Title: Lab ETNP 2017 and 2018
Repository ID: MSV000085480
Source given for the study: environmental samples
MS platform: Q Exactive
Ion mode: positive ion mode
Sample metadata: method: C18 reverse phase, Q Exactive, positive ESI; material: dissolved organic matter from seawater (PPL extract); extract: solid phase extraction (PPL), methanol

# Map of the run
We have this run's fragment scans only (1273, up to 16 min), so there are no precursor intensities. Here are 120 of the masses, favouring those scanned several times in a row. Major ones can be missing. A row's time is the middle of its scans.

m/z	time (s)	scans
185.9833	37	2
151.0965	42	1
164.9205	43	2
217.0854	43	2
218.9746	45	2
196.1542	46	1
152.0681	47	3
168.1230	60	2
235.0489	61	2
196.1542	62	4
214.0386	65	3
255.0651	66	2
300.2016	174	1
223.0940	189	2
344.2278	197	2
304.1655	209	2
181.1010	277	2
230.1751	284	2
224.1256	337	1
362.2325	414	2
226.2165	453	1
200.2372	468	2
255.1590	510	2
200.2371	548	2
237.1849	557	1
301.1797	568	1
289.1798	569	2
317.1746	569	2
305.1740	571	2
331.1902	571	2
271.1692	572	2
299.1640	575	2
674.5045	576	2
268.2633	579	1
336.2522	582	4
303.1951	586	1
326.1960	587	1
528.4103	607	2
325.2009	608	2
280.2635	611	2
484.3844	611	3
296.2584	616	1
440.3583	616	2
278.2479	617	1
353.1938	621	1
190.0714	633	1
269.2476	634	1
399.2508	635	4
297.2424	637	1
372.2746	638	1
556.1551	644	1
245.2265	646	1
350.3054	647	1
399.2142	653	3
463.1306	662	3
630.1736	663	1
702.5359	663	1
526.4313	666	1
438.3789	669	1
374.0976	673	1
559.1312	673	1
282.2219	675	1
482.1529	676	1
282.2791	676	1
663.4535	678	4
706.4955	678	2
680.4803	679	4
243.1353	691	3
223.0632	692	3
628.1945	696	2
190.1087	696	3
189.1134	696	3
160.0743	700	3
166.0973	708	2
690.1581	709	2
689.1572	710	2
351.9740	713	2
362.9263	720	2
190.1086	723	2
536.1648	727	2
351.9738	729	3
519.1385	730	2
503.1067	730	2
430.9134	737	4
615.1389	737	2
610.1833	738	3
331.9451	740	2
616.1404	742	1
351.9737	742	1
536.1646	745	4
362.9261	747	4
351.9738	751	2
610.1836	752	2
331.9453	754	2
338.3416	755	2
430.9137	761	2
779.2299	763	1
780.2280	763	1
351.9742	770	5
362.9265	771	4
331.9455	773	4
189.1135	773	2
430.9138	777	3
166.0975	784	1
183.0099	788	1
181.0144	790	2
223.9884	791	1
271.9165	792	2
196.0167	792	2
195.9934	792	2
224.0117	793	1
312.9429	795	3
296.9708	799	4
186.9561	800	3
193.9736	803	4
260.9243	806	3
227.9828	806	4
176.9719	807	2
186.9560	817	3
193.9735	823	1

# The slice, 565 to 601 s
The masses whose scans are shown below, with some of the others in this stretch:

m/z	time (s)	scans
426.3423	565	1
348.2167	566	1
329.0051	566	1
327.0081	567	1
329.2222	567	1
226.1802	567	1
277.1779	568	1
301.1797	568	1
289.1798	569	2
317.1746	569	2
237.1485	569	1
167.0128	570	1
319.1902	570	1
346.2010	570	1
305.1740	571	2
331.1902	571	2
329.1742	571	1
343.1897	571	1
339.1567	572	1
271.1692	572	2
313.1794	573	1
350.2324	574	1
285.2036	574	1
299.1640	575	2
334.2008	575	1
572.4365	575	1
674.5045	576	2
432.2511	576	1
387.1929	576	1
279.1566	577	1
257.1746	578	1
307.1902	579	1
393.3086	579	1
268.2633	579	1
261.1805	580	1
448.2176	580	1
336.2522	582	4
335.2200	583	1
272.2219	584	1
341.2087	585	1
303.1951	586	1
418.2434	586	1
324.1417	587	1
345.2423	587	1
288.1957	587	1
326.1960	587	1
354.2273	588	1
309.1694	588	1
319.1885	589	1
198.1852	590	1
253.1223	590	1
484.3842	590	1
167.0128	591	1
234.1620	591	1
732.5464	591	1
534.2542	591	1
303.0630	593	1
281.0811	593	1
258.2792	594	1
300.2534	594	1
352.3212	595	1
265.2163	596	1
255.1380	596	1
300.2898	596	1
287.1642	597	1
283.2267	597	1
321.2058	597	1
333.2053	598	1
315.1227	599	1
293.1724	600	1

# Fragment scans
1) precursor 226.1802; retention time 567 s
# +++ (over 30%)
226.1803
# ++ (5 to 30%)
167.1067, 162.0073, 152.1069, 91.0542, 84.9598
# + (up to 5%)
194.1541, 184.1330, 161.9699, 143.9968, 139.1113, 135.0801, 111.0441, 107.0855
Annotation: Ion formula C13H24NO2+; adduct and structure open. This scan alone may not settle the call. Estimated probability 0.98.
Assigned peaks:
- 91.0542 = C7H7+
- 107.0855 = C8H11+ (loss of C5H13NO2)
- 111.0441 = C6H7O2+ (loss of C7H17N)
- 139.1113 = C9H15O+ (loss of C4H9NO)
- 152.1069 = C9H14NO+ (loss of C4H10O)
- 167.1067 = C10H15O2+ (loss of C3H9N)
- 184.1330 = C10H18NO2+ (loss of C3H6)
- 194.1541 = C12H20NO+ (loss of CH4O)
- 226.1803 = precursor
Ranked candidates:
- 13-amino-13-oxotridecanoic acid, NC(=O)CCCCCCCCCCCC(=O)O as [M+H-H2O]+ (in silico) (7%)
- 12-cyanododecanoic acid, N#CCCCCCCCCCCCC(=O)O as [M+H]+ (4%)
- other (89%)

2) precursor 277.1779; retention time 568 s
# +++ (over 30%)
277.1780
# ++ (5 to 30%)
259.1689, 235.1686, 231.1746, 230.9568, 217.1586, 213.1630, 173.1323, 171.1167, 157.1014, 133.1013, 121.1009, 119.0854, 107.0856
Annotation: Ion C15H26NaO3+, likely [M+Na]+ of C15H26O3; structure open. This scan alone may not settle the call. Estimated probability 0.83.
Assigned peaks:
- 107.0856 = C8H11+ (loss of C7H15NaO3)
- 119.0854 = C9H11+
- 121.1009 = C9H13+ (loss of C6H13NaO3)
- 133.1013 = C10H13+
- 157.1014 = C12H13+
- 171.1167 = C13H15+
- 173.1323 = C13H17+
- 217.1586 = C15H21O+
- 235.1686 = C15H23O2+
- 277.1780 = precursor

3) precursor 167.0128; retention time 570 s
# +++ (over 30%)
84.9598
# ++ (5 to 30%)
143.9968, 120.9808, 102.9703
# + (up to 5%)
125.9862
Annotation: Likely inorganic or metal-containing ion. Estimated probability 0.80.

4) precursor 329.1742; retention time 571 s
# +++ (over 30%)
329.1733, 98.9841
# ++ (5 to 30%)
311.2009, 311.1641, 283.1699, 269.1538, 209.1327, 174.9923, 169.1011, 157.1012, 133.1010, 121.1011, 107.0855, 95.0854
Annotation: Ion formula C20H25O4+; adduct and structure open.

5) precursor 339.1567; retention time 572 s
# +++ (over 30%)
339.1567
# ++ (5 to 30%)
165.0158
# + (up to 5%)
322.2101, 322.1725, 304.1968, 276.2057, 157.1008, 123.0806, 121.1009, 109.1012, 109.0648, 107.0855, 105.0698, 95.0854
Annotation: Tentative composition C19H24NaO4+. Estimated probability 0.61.
Assigned peaks:
- 95.0854 = C7H11+
- 105.0698 = C8H9+
- 107.0855 = C8H11+
- 109.0648 = C7H9O+
- 109.1012 = C8H13+
- 121.1009 = C9H13+
- 123.0806 = C8H11O+
- 157.1008 = C12H13+ (loss of C7H11NaO4)
- 165.0158 = C6H6NaO4+ (loss of C13H18)
- 339.1567 = precursor

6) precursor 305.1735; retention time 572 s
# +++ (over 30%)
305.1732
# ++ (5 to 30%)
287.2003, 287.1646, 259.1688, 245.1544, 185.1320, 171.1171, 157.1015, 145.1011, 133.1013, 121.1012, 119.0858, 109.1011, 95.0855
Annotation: Ion formula C18H25O4+; adduct and structure open. Estimated probability 1.00.
Assigned peaks:
- 95.0855 = C7H11+
- 109.1011 = C8H13+ (loss of C10H12O4)
- 119.0858 = C9H11+ (loss of C9H14O4)
- 121.1012 = C9H13+ (loss of C9H12O4)
- 133.1013 = C10H13+ (loss of C8H12O4)
- 145.1011 = C11H13+ (loss of C7H12O4)
- 157.1015 = C12H13+ (loss of C6H12O4)
- 171.1171 = C13H15+ (loss of C5H10O4)
- 185.1320 = C14H17+ (loss of C4H8O4)
- 245.1544 = C16H21O2+ (loss of C2H4O2)
- 259.1688 = C17H23O2+ (loss of CH2O2)
- 287.1646 = C18H23O3+ (loss of H2O)
- 305.1732 = precursor

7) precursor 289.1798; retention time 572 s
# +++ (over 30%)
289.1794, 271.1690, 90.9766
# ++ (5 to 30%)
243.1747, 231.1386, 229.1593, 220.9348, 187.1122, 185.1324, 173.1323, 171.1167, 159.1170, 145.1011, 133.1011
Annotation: Ion formula C18H25O3+; adduct and structure open. Estimated probability 0.99.
Assigned peaks:
- 133.1011 = C10H13+ (loss of C8H12O3)
- 145.1011 = C11H13+ (loss of C7H12O3)
- 159.1170 = C12H15+ (loss of C6H10O3)
- 171.1167 = C13H15+ (loss of C5H10O3)
- 173.1323 = C13H17+ (loss of C5H8O3)
- 185.1324 = C14H17+ (loss of C4H8O3)
- 187.1122 = C13H15O+ (loss of C5H10O2)
- 229.1593 = C16H21O+ (loss of C2H4O2)
- 231.1386 = C15H19O2+ (loss of C3H6O)
- 243.1747 = C17H23O+ (loss of CH2O2)
- 271.1690 = C18H23O2+ (loss of H2O)
- 289.1794 = precursor
Ranked candidates for C18H24O3 [M+H]+:
- Hynapene B, CC1=C(C=CC=CC(=O)O)C2C(C)CC(C)CC2CC1=O (8%)
- CC(=O)C=CC=C(C)C=CC1=C(C)C(=O)C(O)CC1(C)C (4%)
- other (88%)

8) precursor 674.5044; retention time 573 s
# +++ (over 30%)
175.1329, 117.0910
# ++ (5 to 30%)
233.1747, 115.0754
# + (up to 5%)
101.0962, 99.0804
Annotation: [M+NH4]+ of C33H68O12, probably PPG (11), CC(O)COC(C)COC(C)COC(C)COC(C)COC(C)COC(C)COC(C)COC(C)COC(C)COC(C)CO. Estimated probability 0.71. Likely class: Organooxygen compounds.
Assigned peaks:
- 99.0804 = C6H11O+
- 115.0754 = C6H11O2+
- 117.0910 = C6H13O2+
- 175.1329 = C9H19O3+
- 233.1747 = C12H25O4+
Ranked candidates for C33H68O12 [M+NH4]+:
- PPG (11), CC(O)COC(C)COC(C)COC(C)COC(C)COC(C)COC(C)COC(C)COC(C)COC(C)COC(C)CO (71%)
- other (29%)

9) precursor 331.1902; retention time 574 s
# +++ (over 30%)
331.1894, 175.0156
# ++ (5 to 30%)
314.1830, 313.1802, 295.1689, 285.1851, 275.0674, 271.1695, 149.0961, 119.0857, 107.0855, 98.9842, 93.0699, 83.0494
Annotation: Ion formula C20H27O4+; adduct and structure open. Estimated probability 1.00.
Assigned peaks:
- 83.0494 = C5H7O+
- 93.0699 = C7H9+
- 107.0855 = C8H11+
- 119.0857 = C9H11+
- 149.0961 = C10H13O+ (loss of C10H14O3)
- 271.1695 = C18H23O2+ (loss of C2H4O2)
- 285.1851 = C19H25O2+ (loss of CH2O2)
- 295.1689 = C20H23O2+ (loss of 2 H2O)
- 313.1802 = C20H25O3+ (loss of H2O)
- 331.1894 = precursor

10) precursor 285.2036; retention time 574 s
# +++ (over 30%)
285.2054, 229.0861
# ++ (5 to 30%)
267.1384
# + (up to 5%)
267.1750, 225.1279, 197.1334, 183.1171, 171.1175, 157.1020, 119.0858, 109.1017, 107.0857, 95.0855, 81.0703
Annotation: Low-mass fragments fit 81.0703 C6H9+.

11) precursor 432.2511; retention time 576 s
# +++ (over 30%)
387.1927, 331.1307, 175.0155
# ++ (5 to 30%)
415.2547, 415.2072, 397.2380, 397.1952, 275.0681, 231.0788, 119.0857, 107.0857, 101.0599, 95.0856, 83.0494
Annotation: Mass differences fit C2H7N to 387.1927. Low-mass fragments fit 119.0857 C9H11+, 107.0857 C8H11+, 101.0599 C5H9O2+, 95.0856 C7H11+, 83.0494 C5H7O+. Candidate ion formulas, none certain: C21H39NO6P+ 0.29.

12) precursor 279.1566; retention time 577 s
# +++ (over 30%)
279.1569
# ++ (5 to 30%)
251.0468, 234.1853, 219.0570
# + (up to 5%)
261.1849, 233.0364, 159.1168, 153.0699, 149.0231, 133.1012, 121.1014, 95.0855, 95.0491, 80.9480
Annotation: Ion formula C14H24NaO4+; adduct and structure open. This ion alone may not settle the call.

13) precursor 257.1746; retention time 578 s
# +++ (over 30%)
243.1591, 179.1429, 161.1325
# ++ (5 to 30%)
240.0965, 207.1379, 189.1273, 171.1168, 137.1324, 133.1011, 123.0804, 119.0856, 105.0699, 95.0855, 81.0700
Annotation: Tentatively the lipid FA 13:2;O2 methyl ester (C14H24O4, [M+H]+). Estimated probability 0.56.
Assigned peaks:
- 81.0700 = C6H9+ (loss of C8H16O4)
- 95.0855 = C7H11+ (loss of C7H14O4)
- 105.0699 = C8H9+
- 119.0856 = C9H11+
- 123.0804 = C8H11O+ (loss of C6H14O3)
- 133.1011 = C10H13+
- 137.1324 = C10H17+ (loss of C4H8O4)
- 161.1325 = C12H17+
- 171.1168 = C13H15+
- 179.1429 = C12H19O+ (loss of C2H6O3)
- 189.1273 = C13H17O+
- 207.1379 = C13H19O2+
- 243.1591 = C13H23O4+ (loss of CH2)

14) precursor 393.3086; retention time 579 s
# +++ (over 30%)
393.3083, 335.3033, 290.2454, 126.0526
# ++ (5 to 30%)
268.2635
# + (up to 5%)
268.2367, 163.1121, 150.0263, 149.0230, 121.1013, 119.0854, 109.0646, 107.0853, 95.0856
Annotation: [M+Na]+ of C21H42N2O3; probably Myristamidopropyl betaine, CCCCCCCCCCCCCC(=O)NCCC[N+](C)(C)CC(=O)[O-] or a near isomer. Estimated probability 0.72. Likely class: Carboxylic acids and derivatives.
Assigned peaks:
- 95.0856 = C7H11+
- 121.1013 = C9H13+
- 126.0526 = C4H9NNaO2+
- 268.2635 = C17H34NO+ (loss of C4H8NNaO2)
- 290.2454 = C17H33NNaO+ (loss of C4H9NO2)
- 335.3033 = C19H40N2NaO+ (loss of C2H2O2)
- 393.3083 = precursor

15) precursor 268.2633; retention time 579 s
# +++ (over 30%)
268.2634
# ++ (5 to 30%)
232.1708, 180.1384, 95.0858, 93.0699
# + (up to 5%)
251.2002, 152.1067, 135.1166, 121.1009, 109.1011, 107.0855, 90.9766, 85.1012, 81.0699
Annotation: Ion formula C17H34NO+; adduct and structure open. This scan alone may not settle the call. Estimated probability 0.96.
Assigned peaks:
- 81.0699 = C6H9+ (loss of C11H25NO)
- 85.1012 = C6H13+ (loss of C11H21NO)
- 93.0699 = C7H9+
- 95.0858 = C7H11+ (loss of C10H23NO)
- 107.0855 = C8H11+
- 109.1011 = C8H13+ (loss of C9H21NO)
- 121.1009 = C9H13+
- 135.1166 = C10H15+
- 268.2634 = precursor

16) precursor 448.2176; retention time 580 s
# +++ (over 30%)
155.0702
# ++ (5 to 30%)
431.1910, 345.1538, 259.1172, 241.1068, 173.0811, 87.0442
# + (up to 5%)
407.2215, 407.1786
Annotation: Tentatively CC1CC(=O)OC(C)CC(=O)OC(C)CC(=O)OC(C)CC(=O)OC(C)CC(=O)O1 (C20H30O10, [M+NH4]+). Estimated probability 0.65.
Assigned peaks:
- 87.0442 = C4H7O2+
- 155.0702 = C8H11O3+
- 173.0811 = C8H13O4+
- 241.1068 = C12H17O5+
- 259.1172 = C12H19O6+ (loss of C8H15NO4)
- 345.1538 = C16H25O8+ (loss of C4H9NO2)
- 431.1910 = C20H31O10+ (loss of NH3)
Ranked candidates for C20H30O10 [M+NH4]+:
- CC1CC(=O)OC(C)CC(=O)OC(C)CC(=O)OC(C)CC(=O)OC(C)CC(=O)O1 (65%)
- CCC1OC(=O)C(CC)OC(=O)C(CC)OC(=O)C(CC)OC(=O)C(CC)OC1=O (3%)
- other (32%)

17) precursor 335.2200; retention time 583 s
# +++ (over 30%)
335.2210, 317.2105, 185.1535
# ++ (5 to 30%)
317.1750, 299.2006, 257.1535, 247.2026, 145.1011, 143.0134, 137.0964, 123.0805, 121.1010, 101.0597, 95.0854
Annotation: Tentative composition C20H31O4+. This scan alone may not settle the call. Estimated probability 0.73.
Assigned peaks:
- 95.0854 = C7H11+
- 101.0597 = C5H9O2+
- 121.1010 = C9H13+
- 123.0805 = C8H11O+
- 137.0964 = C9H13O+ (loss of C11H18O3)
- 145.1011 = C11H13+ (loss of C9H18O4)
- 185.1535 = C11H21O2+ (loss of C9H10O2)
- 257.1535 = C17H21O2+
- 299.2006 = C20H27O2+ (loss of 2 H2O)
- 317.2105 = C20H29O3+ (loss of H2O)
- 335.2210 = precursor
Ranked candidates for C20H30O4 [M+H]+:
- C=CC1(C)CC(O)C2(CCC3C(C)(C(=O)O)CCCC3(C)C2=O)C1 (24%)
- C=C1C2CCC3(CCC4C(C)(C(=O)O)CCCC4(C)C3(O)C2)C1O (3%)
- CC1(C)CCCC2(C)C1CCC13C(O)OC4OC(=O)C(CCC21)C43 (3%)
- other (70%)

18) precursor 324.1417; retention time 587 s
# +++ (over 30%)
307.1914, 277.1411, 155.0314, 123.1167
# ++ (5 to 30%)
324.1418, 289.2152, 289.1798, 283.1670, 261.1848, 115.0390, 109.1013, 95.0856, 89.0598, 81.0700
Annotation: Ion C14H23NNaO6+, likely [M+Na]+ of C14H23NO6; structure open. Estimated probability 0.90. Likely class: Fatty Acyls. This scan alone may not settle the call.
Assigned peaks:
- 81.0700 = C6H9+
- 89.0598 = C4H9O2+
- 95.0856 = C7H11+
- 109.1013 = C8H13+
- 115.0390 = C5H7O3+
- 123.1167 = C9H15+
- 155.0314 = C5H8NaO4+ (loss of C9H15NO2)
- 324.1418 = precursor

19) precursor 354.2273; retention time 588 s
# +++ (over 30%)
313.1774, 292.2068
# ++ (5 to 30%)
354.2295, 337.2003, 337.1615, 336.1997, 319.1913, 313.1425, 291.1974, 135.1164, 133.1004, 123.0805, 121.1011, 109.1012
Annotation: Tentative composition C19H32NO5+. Some main peaks are unassigned, so the spectrum may be mixed.

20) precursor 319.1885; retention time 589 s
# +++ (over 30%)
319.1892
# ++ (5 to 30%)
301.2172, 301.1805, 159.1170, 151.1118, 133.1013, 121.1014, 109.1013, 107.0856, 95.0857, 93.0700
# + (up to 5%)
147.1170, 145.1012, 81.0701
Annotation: Low-mass fragments fit 151.1118 C10H15O+, 147.1170 C11H15+, 145.1012 C11H13+, 133.1013 C10H13+, 121.1014 C9H13+, 109.1013 C8H13+, 107.0856 C8H11+, 95.0857 C7H11+, 93.0700 C7H9+, 81.0701 C6H9+. Candidate ion formulas, none certain: C17H28NaO4+ 0.09.

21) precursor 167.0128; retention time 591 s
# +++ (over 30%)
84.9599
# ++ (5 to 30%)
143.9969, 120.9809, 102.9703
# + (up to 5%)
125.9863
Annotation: Likely inorganic or metal-containing ion. Estimated probability 0.80.

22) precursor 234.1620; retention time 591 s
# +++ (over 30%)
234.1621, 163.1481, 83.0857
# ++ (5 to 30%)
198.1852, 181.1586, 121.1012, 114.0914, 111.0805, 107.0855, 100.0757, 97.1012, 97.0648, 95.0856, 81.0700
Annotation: Tentatively 12-chlorododecanamide, NC(=O)CCCCCCCCCCCCl or a related isomer (C12H24ClNO, [M+H]+). Estimated probability 0.68.
Assigned peaks:
- 81.0700 = C6H9+
- 83.0857 = C6H11+ (loss of C6H14ClNO)
- 95.0856 = C7H11+
- 97.0648 = C6H9O+
- 97.1012 = C7H13+ (loss of C5H12ClNO)
- 100.0757 = C5H10NO+ (loss of C7H15Cl)
- 107.0855 = C8H11+
- 111.0805 = C7H11O+
- 114.0914 = C6H12NO+ (loss of C6H13Cl)
- 121.1012 = C9H13+
- 198.1852 = C12H24NO+ (loss of HCl)
- 234.1621 = precursor

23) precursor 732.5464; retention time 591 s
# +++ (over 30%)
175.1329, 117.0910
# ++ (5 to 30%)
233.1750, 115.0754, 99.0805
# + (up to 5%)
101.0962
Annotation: [M+NH4]+ of C36H74O13, probably PPG (12), CC(O)COC(C)COC(C)COC(C)COC(C)COC(C)COC(C)COC(C)COC(C)COC(C)COC(C)COC(C)CO. Estimated probability 0.89. Likely class: Organooxygen compounds.
Assigned peaks:
- 99.0805 = C6H11O+
- 101.0962 = C6H13O+
- 115.0754 = C6H11O2+
- 117.0910 = C6H13O2+
- 175.1329 = C9H19O3+
- 233.1750 = C12H25O4+
Ranked candidates for C36H74O13 [M+NH4]+:
- PPG (12), CC(O)COC(C)COC(C)COC(C)COC(C)COC(C)COC(C)COC(C)COC(C)COC(C)COC(C)COC(C)CO (89%)
- other (11%)

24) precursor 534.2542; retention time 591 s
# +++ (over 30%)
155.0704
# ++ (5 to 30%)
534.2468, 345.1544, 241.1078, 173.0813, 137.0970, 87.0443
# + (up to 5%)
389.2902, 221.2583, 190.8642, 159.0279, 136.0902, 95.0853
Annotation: Tentatively CC1CC(=O)OC(C)CC(=O)OC(C)CC(=O)OC(C)CC(=O)OC(C)CC(=O)OC(C)CC(=O)O1 (C24H36O12, [M+NH4]+). Estimated probability 0.59.
Assigned peaks:
- 87.0443 = C4H7O2+
- 95.0853 = C7H11+
- 137.0970 = C9H13O+
- 155.0704 = C8H11O3+
- 159.0279 = C6H7O5+
- 173.0813 = C8H13O4+
- 241.1078 = C12H17O5+
- 345.1544 = C16H25O8+ (loss of C8H15NO4)
Ranked candidates for C24H36O12 [M+NH4]+:
- CC1CC(=O)OC(C)CC(=O)OC(C)CC(=O)OC(C)CC(=O)OC(C)CC(=O)OC(C)CC(=O)O1 (59%)
- CCC1OC(=O)C(CC)OC(=O)C(CC)OC(=O)C(CC)OC(=O)C(CC)OC(=O)C(CC)OC1=O (9%)
- other (32%)

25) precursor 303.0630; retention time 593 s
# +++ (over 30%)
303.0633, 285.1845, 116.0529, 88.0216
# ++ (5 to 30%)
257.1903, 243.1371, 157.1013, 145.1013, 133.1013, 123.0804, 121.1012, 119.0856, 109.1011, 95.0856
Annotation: Tentatively S-(diethylcarbamothioylsulfanyl) N,N-diethylcarbamothioate, CCN(CC)C(=O)SSC(=S)N(CC)CC (C10H20N2OS3, [M+Na]+). This ion alone may not settle the call. Estimated probability 0.67.
Assigned peaks:
- 88.0216 = C3H6NS+
- 95.0856 = C7H11+
- 109.1011 = C8H13+ (loss of C2H7N2NaOS3)
- 116.0529 = C5H10NS+ (loss of C5H10NNaOS2)
- 119.0856 = C9H11+
- 121.1012 = C9H13+
- 123.0804 = C8H11O+
- 133.1013 = C10H13+
- 303.0633 = precursor

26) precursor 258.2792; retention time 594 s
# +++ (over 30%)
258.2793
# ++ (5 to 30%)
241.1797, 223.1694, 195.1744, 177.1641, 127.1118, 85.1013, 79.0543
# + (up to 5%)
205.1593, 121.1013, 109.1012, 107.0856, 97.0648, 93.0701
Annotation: Tentative composition C16H36NO+. This scan alone may not settle the call.

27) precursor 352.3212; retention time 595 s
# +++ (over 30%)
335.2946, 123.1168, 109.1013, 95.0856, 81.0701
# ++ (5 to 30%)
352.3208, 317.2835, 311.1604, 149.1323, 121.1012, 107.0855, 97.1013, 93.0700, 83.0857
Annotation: Tentatively the lipid FA 22:3 (C22H38O2, [M+NH4]+). Estimated probability 0.54.
Assigned peaks:
- 81.0701 = C6H9+
- 83.0857 = C6H11+
- 93.0700 = C7H9+
- 95.0856 = C7H11+
- 97.1013 = C7H13+
- 107.0855 = C8H11+
- 109.1013 = C8H13+
- 121.1012 = C9H13+
- 123.1168 = C9H15+
- 149.1323 = C11H17+
- 317.2835 = C22H37O+ (loss of H2O + NH3)
- 335.2946 = C22H39O2+ (loss of NH3)
- 352.3208 = precursor

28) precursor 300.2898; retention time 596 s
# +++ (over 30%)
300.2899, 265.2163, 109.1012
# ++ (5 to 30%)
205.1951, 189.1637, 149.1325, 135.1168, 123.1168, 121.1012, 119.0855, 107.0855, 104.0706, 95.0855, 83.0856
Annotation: Ion C18H38NO2+, likely [M+H]+ of C18H37NO2; structure open. Estimated probability 0.74.
Assigned peaks:
- 83.0856 = C6H11+
- 95.0855 = C7H11+
- 104.0706 = C4H10NO2+ (loss of C14H28)
- 107.0855 = C8H11+
- 109.1012 = C8H13+
- 119.0855 = C9H11+
- 121.1012 = C9H13+
- 123.1168 = C9H15+
- 135.1168 = C10H15+
- 149.1325 = C11H17+
- 205.1951 = C15H25+
- 300.2899 = precursor

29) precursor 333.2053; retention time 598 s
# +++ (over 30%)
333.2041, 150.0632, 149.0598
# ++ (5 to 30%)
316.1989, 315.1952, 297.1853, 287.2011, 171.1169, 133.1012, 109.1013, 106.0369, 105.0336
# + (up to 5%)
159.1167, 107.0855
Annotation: Mass differences fit H2O to 315.1952. Low-mass fragments fit 171.1169 C13H15+, 133.1012 C10H13+, 109.1013 C8H13+.

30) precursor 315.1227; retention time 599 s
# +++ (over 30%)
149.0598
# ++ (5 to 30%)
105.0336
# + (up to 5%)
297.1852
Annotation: [M+H]+ of C18H18O5, probably Diethylene glycol dibenzoate, O=C(OCCOCCOC(=O)c1ccccc1)c1ccccc1. Estimated probability 0.83.
Assigned peaks:
- 105.0336 = C7H5O+ benzoyl
- 149.0598 = C9H9O2+ (loss of C9H10O3)
Ranked candidates for C18H18O5 [M+H]+:
- Diethylene glycol dibenzoate, O=C(OCCOCCOC(=O)c1ccccc1)c1ccccc1 (83%)
- other (17%)

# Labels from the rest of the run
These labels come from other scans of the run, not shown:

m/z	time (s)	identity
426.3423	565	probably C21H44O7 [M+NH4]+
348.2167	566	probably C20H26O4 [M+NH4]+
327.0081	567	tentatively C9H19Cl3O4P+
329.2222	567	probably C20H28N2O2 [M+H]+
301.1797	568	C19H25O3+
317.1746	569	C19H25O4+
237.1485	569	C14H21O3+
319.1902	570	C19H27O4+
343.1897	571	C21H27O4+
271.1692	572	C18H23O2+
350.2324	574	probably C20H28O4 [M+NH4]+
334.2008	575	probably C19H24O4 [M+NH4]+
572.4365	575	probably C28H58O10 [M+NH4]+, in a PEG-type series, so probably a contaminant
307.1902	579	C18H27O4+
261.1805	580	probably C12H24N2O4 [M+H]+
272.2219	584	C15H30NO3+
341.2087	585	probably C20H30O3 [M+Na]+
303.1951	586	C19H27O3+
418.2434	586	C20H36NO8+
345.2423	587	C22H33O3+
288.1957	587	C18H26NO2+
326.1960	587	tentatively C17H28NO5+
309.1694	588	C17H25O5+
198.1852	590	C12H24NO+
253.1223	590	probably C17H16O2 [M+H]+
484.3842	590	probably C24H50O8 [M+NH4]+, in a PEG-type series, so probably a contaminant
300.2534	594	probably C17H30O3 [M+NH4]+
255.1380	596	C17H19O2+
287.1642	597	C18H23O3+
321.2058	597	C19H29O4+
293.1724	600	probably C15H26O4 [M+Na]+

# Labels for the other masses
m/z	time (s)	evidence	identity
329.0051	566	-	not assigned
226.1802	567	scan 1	probably C13H24NO2+
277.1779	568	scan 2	probably C15H26O3 [M+Na]+
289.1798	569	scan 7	C18H25O3+
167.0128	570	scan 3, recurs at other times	probably an inorganic or metal-containing ion (perhaps background, or a peak's tail)
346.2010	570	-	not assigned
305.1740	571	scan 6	C18H25O4+
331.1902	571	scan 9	C20H27O4+
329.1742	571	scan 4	probably C20H25O4+
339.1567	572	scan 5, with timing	probably [M+Na]+ of the molecule that gives 334.2008 (C19H24O4)
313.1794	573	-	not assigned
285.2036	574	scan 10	not assigned
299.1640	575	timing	probably [M+H-H2O]+ of the molecule that gives 334.2008 (C19H24O4)
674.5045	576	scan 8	likely PPG (11), C33H68O12 [M+NH4]+, usually a lab contaminant
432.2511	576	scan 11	not assigned
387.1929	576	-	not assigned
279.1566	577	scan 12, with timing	probably [M+Na]+ of the molecule that gives 257.1746 (tentatively FA 13:2;O2 methyl ester)
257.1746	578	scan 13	tentatively FA 13:2;O2 methyl ester, C14H24O4 [M+H]+
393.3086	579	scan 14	likely Myristamidopropyl betaine or an isomer, C21H42N2O3 [M+Na]+, usually a lab contaminant
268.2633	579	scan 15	probably C17H34NO+
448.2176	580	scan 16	tentatively CC1CC(=O)OC(C)CC(=O)OC(C)CC(=O)OC(C)CC(=O)OC(C)CC(=O)O1, C20H30O10 [M+NH4]+, usually a lab contaminant
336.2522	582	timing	probably [M+NH4]+ of the molecule that gives 341.2087 (C20H30O3)
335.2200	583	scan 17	tentatively C20H31O4+
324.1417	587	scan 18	probably C14H23NO6 [M+Na]+
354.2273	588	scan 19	tentatively C19H32NO5+ (the spectrum may be mixed)
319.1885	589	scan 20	not assigned
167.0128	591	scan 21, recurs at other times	probably an inorganic or metal-containing ion (perhaps background, or a peak's tail)
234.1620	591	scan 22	tentatively 12-chlorododecanamide or an isomer, C12H24ClNO [M+H]+
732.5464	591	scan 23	likely PPG (12), C36H74O13 [M+NH4]+, usually a lab contaminant
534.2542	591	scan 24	tentatively CC1CC(=O)OC(C)CC(=O)OC(C)CC(=O)OC(C)CC(=O)OC(C)CC(=O)OC(C)CC(=O)O1, C24H36O12 [M+NH4]+, usually a lab contaminant
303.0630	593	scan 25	tentatively S-(diethylcarbamothioylsulfanyl) N,N-diethylcarbamothioate, C10H20N2OS3 [M+Na]+, usually a lab contaminant
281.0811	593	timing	probably [M+H]+ of the molecule that gives 303.0630 (C10H20N2OS3), usually a lab contaminant
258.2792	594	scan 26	tentatively C16H36NO+
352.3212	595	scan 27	tentatively FA 22:3, C22H38O2 [M+NH4]+
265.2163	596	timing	probably [M+H-H2O]+ of the molecule that gives 300.2534 (C17H30O3)
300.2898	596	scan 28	probably C18H37NO2 [M+H]+
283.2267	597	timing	probably [M+H]+ of the molecule that gives 300.2534 (C17H30O3)
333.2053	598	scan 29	not assigned
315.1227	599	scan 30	likely Diethylene glycol dibenzoate, C18H18O5 [M+H]+, usually a lab contaminant

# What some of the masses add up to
- At 575 s, 3 masses probably come from one molecule, C19H24O4: 334.2008 [M+NH4]+, 339.1567 [M+Na]+ and 299.1640 [M+H-H2O]+.
- At 578 s, 2 masses probably come from one molecule, tentatively FA 13:2;O2 methyl ester (C14H24O4): 257.1746 [M+H]+ and 279.1566 [M+Na]+.
- At 585 s, 2 masses probably come from one molecule, C20H30O3: 341.2087 [M+Na]+ and 336.2522 [M+NH4]+.
- At 593 s, 2 masses probably come from one molecule, tentatively S-(diethylcarbamothioylsulfanyl) N,N-diethylcarbamothioate (C10H20N2OS3), usually a lab contaminant: 303.0630 [M+Na]+ and 281.0811 [M+H]+.
- At 594 s, 3 masses probably come from one molecule, C17H30O3: 300.2534 [M+NH4]+, 283.2267 [M+H]+ and 265.2163 [M+H-H2O]+.